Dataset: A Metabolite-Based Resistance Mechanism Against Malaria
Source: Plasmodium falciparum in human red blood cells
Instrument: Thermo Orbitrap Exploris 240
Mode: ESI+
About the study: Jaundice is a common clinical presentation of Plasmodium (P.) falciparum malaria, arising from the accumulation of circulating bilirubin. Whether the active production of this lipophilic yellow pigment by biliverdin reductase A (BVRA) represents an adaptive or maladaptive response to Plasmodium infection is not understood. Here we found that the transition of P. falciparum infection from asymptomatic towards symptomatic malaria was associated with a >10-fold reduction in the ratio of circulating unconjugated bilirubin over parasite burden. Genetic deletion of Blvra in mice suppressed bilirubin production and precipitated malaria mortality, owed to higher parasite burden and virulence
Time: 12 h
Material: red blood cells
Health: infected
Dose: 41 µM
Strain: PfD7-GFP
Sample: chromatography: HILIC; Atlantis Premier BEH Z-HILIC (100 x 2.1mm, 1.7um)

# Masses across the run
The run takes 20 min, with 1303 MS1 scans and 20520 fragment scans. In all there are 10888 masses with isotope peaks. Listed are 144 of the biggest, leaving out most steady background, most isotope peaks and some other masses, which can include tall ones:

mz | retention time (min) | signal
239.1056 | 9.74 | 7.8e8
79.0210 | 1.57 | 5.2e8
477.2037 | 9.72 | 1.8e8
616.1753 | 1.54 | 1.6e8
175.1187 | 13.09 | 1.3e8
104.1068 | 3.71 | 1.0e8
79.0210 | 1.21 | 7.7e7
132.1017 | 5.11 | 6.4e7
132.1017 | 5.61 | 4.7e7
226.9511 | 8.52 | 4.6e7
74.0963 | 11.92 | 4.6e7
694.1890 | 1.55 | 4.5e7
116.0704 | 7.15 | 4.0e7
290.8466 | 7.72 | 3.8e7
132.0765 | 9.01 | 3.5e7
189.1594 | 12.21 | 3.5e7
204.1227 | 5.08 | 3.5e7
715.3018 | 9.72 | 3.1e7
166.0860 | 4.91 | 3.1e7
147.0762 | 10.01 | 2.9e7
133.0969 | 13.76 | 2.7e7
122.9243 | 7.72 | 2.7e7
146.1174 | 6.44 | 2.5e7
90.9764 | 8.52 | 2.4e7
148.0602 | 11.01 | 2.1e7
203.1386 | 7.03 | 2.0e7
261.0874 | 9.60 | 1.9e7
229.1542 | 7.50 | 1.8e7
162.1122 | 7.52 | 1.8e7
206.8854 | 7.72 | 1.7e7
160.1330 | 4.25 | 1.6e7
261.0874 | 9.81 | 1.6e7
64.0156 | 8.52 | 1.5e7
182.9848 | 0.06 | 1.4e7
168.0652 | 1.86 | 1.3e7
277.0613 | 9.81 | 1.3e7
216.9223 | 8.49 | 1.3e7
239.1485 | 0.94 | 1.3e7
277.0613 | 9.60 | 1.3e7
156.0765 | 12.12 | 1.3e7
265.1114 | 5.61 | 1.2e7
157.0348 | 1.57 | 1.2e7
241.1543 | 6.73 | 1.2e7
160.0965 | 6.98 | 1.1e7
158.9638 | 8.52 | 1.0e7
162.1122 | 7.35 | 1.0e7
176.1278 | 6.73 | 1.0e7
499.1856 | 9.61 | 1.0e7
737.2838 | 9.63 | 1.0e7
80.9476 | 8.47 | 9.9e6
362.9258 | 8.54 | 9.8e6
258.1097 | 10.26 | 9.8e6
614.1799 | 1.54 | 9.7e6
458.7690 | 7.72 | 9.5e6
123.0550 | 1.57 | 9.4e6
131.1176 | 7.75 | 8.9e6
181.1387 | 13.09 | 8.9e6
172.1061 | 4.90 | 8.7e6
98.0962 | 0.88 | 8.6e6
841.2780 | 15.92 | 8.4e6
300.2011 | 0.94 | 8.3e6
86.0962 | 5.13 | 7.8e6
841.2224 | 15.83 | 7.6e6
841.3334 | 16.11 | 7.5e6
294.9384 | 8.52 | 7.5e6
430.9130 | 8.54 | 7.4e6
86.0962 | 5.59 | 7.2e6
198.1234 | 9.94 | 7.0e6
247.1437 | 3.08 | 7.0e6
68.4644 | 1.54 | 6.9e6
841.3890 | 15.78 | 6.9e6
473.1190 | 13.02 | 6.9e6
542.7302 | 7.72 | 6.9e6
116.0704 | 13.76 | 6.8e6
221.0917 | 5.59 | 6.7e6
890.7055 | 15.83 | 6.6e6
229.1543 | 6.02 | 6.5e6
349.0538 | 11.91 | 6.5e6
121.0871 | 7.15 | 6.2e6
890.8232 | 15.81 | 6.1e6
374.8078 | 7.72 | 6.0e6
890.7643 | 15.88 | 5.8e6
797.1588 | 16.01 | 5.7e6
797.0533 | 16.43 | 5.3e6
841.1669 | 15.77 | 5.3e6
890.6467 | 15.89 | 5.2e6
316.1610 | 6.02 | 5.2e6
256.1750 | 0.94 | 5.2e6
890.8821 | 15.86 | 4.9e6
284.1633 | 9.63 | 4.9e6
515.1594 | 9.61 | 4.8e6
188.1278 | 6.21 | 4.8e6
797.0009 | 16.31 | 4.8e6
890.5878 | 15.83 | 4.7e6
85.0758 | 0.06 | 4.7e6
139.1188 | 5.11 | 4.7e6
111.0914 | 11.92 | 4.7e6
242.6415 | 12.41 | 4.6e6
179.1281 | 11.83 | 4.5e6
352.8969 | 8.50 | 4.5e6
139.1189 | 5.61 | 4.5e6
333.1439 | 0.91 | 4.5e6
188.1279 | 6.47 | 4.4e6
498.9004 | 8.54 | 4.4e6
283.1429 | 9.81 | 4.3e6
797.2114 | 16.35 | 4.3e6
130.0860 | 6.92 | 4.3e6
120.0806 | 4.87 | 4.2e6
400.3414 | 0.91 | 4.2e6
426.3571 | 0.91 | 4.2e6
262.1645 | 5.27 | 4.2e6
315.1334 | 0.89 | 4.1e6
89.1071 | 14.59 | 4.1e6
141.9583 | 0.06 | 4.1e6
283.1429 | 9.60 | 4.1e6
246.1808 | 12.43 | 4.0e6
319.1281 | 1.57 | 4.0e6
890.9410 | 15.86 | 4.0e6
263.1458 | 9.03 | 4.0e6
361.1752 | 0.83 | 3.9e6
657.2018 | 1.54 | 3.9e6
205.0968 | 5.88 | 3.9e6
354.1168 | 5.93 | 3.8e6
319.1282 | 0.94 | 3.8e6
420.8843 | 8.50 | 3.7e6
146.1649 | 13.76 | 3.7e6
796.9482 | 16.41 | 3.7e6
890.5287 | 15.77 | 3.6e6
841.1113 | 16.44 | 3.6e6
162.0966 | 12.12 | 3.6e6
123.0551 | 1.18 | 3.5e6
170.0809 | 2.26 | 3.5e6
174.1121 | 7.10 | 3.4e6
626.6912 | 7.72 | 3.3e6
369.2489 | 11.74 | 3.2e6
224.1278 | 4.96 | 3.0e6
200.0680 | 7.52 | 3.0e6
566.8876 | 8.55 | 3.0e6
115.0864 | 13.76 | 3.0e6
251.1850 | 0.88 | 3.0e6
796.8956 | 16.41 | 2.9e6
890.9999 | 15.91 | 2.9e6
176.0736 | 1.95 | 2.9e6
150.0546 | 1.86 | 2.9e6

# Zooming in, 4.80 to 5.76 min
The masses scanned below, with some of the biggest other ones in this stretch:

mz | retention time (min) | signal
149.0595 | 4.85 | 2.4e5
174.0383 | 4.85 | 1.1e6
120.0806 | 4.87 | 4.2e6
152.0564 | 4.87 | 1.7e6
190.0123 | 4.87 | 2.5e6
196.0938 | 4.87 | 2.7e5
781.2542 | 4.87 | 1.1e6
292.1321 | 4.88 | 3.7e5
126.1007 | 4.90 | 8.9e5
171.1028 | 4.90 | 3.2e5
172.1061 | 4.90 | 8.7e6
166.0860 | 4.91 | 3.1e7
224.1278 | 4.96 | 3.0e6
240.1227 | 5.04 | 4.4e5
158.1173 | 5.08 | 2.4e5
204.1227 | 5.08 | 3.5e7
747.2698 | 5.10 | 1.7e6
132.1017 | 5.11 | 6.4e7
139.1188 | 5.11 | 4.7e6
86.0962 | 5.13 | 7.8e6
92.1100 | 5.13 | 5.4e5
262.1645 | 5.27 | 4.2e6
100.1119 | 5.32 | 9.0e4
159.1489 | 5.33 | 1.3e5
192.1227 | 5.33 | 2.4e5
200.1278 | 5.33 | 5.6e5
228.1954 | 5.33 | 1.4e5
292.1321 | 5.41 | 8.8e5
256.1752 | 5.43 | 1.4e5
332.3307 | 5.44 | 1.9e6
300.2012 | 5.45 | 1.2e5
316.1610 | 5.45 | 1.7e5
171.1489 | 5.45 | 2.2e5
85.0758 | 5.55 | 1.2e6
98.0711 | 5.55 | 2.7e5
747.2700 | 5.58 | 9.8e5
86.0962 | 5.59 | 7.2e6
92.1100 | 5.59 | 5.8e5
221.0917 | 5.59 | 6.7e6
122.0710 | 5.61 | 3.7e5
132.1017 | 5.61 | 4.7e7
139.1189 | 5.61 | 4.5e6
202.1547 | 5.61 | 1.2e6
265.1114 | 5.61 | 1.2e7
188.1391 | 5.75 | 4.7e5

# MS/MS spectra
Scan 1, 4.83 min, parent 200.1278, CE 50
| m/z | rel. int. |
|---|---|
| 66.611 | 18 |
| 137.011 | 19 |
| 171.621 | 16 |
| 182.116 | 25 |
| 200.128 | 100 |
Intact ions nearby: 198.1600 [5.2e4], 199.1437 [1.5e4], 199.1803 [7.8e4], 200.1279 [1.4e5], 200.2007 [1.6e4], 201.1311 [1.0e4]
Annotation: Composition C10H18NO3+; not identified further. A better scan would help confirm this.

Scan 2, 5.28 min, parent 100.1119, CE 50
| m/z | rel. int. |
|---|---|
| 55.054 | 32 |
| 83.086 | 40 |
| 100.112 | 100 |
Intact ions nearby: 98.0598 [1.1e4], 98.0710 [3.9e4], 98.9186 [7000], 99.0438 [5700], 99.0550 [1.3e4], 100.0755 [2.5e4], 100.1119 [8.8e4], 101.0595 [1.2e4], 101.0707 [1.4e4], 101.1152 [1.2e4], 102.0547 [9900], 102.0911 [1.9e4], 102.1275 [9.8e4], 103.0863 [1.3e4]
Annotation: Composition C6H14N+; not identified further. Estimated probability 1.00.
Peak formulas, by exact mass:
55.054: C4H7+ (loss of C2H7N)
83.086: C6H11+ (loss of NH3)
100.112: C6H14N+ (precursor)

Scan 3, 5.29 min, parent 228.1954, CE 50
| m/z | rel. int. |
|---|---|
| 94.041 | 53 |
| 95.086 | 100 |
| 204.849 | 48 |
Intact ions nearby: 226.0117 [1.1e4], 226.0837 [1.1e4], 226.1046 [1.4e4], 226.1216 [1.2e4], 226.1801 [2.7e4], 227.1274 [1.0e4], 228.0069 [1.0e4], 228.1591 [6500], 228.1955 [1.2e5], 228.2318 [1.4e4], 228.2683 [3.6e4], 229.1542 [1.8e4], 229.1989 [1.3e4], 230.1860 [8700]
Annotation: Composition C13H26NO2+; not identified further. Estimated probability 0.99.
Peak formulas, by exact mass:
94.041: C6H6O+•
95.086: C7H11+ (loss of C6H15NO2)

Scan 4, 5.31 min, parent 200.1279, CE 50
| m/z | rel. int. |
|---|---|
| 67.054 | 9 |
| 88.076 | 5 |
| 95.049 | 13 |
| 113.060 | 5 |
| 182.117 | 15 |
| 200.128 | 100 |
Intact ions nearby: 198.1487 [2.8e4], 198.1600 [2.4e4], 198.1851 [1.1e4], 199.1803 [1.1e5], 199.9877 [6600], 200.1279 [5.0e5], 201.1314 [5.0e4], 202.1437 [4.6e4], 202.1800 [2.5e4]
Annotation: Likely formula C10H17NO3 ([M+H]+, ion C10H18NO3+). Estimated probability 0.89.
Peak formulas, by exact mass:
67.054: C5H7+ (loss of C5H11NO3)
88.076: C4H10NO+ (loss of C6H8O2)
95.049: C6H7O+ (loss of C4H11NO2)
113.060: C6H9O2+ (loss of C4H9NO)
182.117: C10H16NO2+ (loss of H2O)
200.128: C10H18NO3+ (precursor)

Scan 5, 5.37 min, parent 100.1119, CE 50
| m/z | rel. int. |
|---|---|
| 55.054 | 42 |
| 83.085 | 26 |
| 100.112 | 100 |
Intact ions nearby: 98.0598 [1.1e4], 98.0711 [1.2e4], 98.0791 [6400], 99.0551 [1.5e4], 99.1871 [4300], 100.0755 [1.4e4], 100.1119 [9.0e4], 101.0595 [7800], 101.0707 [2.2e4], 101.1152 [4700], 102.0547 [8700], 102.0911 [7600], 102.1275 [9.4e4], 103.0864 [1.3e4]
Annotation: Composition C6H14N+; not identified further. Estimated probability 1.00.
Peak formulas, by exact mass:
55.054: C4H7+ (loss of C2H7N)
83.085: C6H11+ (loss of NH3)
100.112: C6H14N+ (precursor)

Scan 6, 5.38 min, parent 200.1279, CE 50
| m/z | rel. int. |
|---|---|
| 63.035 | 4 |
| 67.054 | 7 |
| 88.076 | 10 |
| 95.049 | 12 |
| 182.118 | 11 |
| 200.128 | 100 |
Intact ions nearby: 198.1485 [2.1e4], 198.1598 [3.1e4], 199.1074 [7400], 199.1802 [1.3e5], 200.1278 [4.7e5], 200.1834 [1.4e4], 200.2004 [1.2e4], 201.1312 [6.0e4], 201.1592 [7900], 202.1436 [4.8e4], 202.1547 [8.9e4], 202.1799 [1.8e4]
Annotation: Composition C10H18NO3+; not identified further. Estimated probability 1.00.
Peak formulas, by exact mass:
67.054: C5H7+ (loss of C5H11NO3)
88.076: C4H10NO+ (loss of C6H8O2)
95.049: C6H7O+ (loss of C4H11NO2)
182.118: C10H16NO2+ (loss of H2O)
200.128: C10H18NO3+ (precursor)

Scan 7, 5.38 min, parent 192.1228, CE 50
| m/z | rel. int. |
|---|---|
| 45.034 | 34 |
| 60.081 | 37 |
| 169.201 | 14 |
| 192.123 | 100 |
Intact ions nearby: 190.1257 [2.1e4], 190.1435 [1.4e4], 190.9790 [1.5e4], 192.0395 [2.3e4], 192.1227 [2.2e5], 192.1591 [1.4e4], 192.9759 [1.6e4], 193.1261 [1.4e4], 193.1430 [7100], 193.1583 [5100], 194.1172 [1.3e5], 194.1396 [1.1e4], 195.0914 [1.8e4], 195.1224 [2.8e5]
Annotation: Composition C8H18NO4+; not identified further. Estimated probability 1.00.
Peak formulas, by exact mass:
45.034: C2H5O+ (loss of C6H13NO3)
60.081: C3H10N+ (loss of C5H8O4)
192.123: C8H18NO4+ (precursor)

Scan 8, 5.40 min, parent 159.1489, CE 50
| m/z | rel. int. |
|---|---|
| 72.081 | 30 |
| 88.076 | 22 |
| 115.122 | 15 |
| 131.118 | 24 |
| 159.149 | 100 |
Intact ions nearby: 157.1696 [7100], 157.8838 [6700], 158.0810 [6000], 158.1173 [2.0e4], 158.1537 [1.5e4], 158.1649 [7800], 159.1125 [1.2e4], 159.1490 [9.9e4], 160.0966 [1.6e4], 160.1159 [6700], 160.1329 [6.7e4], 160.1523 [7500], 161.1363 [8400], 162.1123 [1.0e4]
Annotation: Likely formula C8H18N2O ([M+H]+, ion C8H19N2O+). Estimated probability 0.91.
Peak formulas, by exact mass:
72.081: C4H10N+ (loss of C4H9NO)
88.076: C4H10NO+ (loss of C4H9N)
115.122: C6H15N2+ (loss of C2H4O)
131.118: C6H15N2O+ (loss of C2H4)
159.149: C8H19N2O+ (precursor)
Chance of each structure for C8H18N2O [M+H]+:
2-(4-ethylpiperazin-1-yl)ethanol, CCN1CCN(CCO)CC1 (28%)
something else (72%)

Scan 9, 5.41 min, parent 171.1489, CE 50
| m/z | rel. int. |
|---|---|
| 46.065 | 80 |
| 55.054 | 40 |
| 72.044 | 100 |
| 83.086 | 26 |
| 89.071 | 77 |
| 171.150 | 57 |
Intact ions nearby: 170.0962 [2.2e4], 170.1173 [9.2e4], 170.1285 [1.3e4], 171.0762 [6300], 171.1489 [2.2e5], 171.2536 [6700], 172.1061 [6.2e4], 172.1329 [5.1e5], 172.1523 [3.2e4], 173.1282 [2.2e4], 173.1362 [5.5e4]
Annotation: [M+H]+ of C9H18N2O: 3-Cyclohexyl-1,1-dimethylurea, CN(C)C(=O)NC1CCCCC1. Estimated probability 0.92.
Peak formulas, by exact mass:
46.065: C2H8N+ (loss of C7H11NO)
55.054: C4H7+ (loss of C5H12N2O)
72.044: C3H6NO+ (loss of C6H13N)
83.086: C6H11+ from *C1CCCCC1
89.071: C3H9N2O+ (loss of C6H10)
171.150: C9H19N2O+ (precursor)
Chance of each structure for C9H18N2O [M+H]+:
3-Cyclohexyl-1,1-dimethylurea, CN(C)C(=O)NC1CCCCC1 (92%)
something else (8%)

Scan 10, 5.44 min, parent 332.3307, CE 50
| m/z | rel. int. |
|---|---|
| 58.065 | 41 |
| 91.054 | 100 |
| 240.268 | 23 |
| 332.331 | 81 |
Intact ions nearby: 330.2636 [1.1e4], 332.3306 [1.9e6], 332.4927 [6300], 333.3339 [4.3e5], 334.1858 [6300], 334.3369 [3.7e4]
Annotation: Composition C23H42N+; not identified further. Estimated probability 1.00. Class: Benzene and substituted derivatives.
Peak formulas, by exact mass:
58.065: C3H8N+
91.054: C7H7+
240.268: C16H34N+ (loss of C7H8)
332.331: C23H42N+ (precursor)

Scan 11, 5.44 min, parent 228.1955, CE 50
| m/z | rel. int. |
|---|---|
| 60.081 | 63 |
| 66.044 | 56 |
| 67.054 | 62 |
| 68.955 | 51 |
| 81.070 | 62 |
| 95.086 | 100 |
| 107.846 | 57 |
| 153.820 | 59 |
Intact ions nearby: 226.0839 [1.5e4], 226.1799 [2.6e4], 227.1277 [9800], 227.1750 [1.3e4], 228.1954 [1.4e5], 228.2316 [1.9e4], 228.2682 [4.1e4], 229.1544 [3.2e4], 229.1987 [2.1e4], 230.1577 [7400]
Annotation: Composition C13H26NO2+; not identified further. Estimated probability 0.98.
Peak formulas, by exact mass:
60.081: C3H10N+ (loss of C10H16O2)
67.054: C5H7+ (loss of C8H19NO2)
81.070: C6H9+ (loss of C7H17NO2)
95.086: C7H11+ (loss of C6H15NO2)

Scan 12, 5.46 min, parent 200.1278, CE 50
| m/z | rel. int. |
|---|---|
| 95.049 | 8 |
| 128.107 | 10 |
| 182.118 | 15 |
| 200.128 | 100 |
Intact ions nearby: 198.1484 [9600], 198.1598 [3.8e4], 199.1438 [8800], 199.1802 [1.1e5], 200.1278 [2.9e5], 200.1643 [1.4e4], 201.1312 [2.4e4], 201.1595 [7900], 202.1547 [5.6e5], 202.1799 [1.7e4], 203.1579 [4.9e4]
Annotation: Composition C10H18NO3+; not identified further. Estimated probability 1.00.
Peak formulas, by exact mass:
95.049: C6H7O+ (loss of C4H11NO2)
128.107: C7H14NO+ (loss of C3H4O2)
182.118: C10H16NO2+ (loss of H2O)
200.128: C10H18NO3+ (precursor)

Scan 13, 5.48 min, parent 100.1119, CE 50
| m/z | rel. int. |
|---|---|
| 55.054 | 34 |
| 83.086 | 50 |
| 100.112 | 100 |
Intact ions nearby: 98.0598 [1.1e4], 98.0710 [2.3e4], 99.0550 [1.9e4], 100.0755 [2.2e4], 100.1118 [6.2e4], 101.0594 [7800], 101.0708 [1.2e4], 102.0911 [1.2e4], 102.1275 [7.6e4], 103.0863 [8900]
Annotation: Composition C6H14N+; not identified further. Estimated probability 1.00.
Peak formulas, by exact mass:
55.054: C4H7+ (loss of C2H7N)
83.086: C6H11+ (loss of NH3)
100.112: C6H14N+ (precursor)

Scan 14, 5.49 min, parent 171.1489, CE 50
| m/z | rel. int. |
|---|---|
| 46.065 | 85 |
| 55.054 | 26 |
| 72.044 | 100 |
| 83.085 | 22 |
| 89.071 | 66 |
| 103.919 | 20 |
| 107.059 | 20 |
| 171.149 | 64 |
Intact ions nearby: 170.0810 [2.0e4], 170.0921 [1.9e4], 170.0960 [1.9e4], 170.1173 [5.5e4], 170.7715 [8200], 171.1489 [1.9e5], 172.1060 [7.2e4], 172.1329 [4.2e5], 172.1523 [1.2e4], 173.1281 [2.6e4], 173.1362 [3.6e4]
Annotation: [M+H]+ of C9H18N2O: 3-Cyclohexyl-1,1-dimethylurea, CN(C)C(=O)NC1CCCCC1. Estimated probability 0.92. Class: Organic carbonic acids and derivatives.
Peak formulas, by exact mass:
46.065: C2H8N+ (loss of C7H11NO)
55.054: C4H7+ (loss of C5H12N2O)
72.044: C3H6NO+ (loss of C6H13N)
83.085: C6H11+ from *C1CCCCC1
89.071: C3H9N2O+ (loss of C6H10)
171.149: C9H19N2O+ (precursor)
Chance of each structure for C9H18N2O [M+H]+:
3-Cyclohexyl-1,1-dimethylurea, CN(C)C(=O)NC1CCCCC1 (92%)
something else (8%)

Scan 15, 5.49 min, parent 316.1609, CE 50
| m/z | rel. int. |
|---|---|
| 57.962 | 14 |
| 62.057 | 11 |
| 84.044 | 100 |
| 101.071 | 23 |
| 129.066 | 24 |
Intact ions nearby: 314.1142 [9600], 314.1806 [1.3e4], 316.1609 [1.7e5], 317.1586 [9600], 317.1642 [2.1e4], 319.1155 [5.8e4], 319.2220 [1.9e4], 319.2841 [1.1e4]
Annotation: Likely formula C12H21N5O5 ([M+H]+, ion C12H22N5O5+). Estimated probability 0.91.
Peak formulas, by exact mass:
84.044: C4H6NO+
101.071: C4H9N2O+
129.066: C5H9N2O2+ (loss of C7H13N3O3)
Chance of each structure for C12H21N5O5 [M+H]+:
N2-Acetyl-glutaminyl-glutamamide, CC(=O)NC(CCC(N)=O)C(=O)NC(CCC(N)=O)C(N)=O (29%)
NC(=O)CCC(N)C(=O)NC(CCC(N)=O)C(=O)NCC=O (in silico) (3%)
something else (68%)

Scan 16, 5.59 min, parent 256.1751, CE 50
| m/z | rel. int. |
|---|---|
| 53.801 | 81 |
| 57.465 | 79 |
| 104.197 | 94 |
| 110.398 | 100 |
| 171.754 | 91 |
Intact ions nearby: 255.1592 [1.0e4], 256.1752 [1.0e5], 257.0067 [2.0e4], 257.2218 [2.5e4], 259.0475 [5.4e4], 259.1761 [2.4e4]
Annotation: Composition C10H26NO6+; not identified further. This ion alone may not settle the call. Much of the strong signal is not assigned to this ion.

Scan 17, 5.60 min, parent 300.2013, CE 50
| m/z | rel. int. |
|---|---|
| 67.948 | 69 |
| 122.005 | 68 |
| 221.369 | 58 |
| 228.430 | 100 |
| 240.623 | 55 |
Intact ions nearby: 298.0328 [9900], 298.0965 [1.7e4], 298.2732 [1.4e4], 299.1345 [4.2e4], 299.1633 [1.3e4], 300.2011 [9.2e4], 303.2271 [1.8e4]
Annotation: Composition C12H30NO7+; not identified further. A better scan would help confirm this. Much of the strong signal is not assigned to this ion.

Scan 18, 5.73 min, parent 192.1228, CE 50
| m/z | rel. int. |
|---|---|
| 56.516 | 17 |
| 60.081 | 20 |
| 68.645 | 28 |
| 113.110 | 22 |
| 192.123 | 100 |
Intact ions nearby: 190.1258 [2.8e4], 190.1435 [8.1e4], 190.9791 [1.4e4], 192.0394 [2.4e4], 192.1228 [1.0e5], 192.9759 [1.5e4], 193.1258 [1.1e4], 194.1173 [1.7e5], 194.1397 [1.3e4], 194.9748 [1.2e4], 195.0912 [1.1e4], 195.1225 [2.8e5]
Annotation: Composition C8H18NO4+; not identified further. A better scan would help confirm this.

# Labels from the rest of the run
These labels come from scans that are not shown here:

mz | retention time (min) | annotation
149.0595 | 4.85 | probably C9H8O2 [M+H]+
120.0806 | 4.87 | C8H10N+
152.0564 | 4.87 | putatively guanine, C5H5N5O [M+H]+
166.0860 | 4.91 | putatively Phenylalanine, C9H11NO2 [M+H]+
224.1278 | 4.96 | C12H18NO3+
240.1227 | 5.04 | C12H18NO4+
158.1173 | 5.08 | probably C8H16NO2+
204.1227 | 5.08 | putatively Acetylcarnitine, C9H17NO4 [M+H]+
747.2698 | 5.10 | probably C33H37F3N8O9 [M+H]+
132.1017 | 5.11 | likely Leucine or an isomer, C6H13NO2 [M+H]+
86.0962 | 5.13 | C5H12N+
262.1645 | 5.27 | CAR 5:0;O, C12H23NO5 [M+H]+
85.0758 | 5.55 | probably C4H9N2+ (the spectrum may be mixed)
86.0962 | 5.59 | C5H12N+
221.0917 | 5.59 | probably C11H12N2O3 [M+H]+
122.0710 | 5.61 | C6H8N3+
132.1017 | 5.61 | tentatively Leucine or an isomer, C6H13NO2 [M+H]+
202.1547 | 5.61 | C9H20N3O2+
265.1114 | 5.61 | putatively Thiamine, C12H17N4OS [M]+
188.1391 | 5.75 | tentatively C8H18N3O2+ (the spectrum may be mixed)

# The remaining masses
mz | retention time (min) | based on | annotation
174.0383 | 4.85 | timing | probably [M+Na]+ of the molecule that gives 152.0564 (putatively guanine)
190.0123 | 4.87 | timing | probably [M+K]+ of the molecule that gives 152.0564 (putatively guanine)
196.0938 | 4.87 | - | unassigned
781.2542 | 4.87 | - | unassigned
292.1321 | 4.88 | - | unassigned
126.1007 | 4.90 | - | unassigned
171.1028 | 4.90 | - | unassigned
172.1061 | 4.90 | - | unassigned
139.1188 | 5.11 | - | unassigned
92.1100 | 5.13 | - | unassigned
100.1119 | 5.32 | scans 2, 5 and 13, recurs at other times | C6H14N+ (perhaps background, or a peak's tail)
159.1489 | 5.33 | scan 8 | probably C8H18N2O [M+H]+
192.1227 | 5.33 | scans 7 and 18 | C8H18NO4+
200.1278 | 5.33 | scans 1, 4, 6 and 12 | probably C10H17NO3 [M+H]+
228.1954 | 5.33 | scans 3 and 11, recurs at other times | C13H26NO2+ (perhaps background, or a peak's tail)
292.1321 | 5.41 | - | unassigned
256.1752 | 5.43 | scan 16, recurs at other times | probably C10H26NO6+ (the spectrum may be mixed) (perhaps background, or a peak's tail)
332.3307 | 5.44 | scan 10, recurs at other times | C23H42N+ (perhaps background, or a peak's tail)
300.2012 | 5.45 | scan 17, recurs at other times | probably C12H30NO7+ (the spectrum may be mixed) (perhaps background, or a peak's tail)
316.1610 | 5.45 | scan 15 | probably C12H21N5O5 [M+H]+
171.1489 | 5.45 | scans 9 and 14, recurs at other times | 3-Cyclohexyl-1,1-dimethylurea, C9H18N2O [M+H]+ (perhaps background, or a peak's tail)
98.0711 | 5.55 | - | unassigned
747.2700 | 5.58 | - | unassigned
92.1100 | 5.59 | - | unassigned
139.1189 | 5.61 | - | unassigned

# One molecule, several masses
- At 4.87 min, 3 masses probably come from one molecule, putatively guanine (C5H5N5O): 152.0564 [M+H]+, 174.0383 [M+Na]+ and 190.0123 [M+K]+.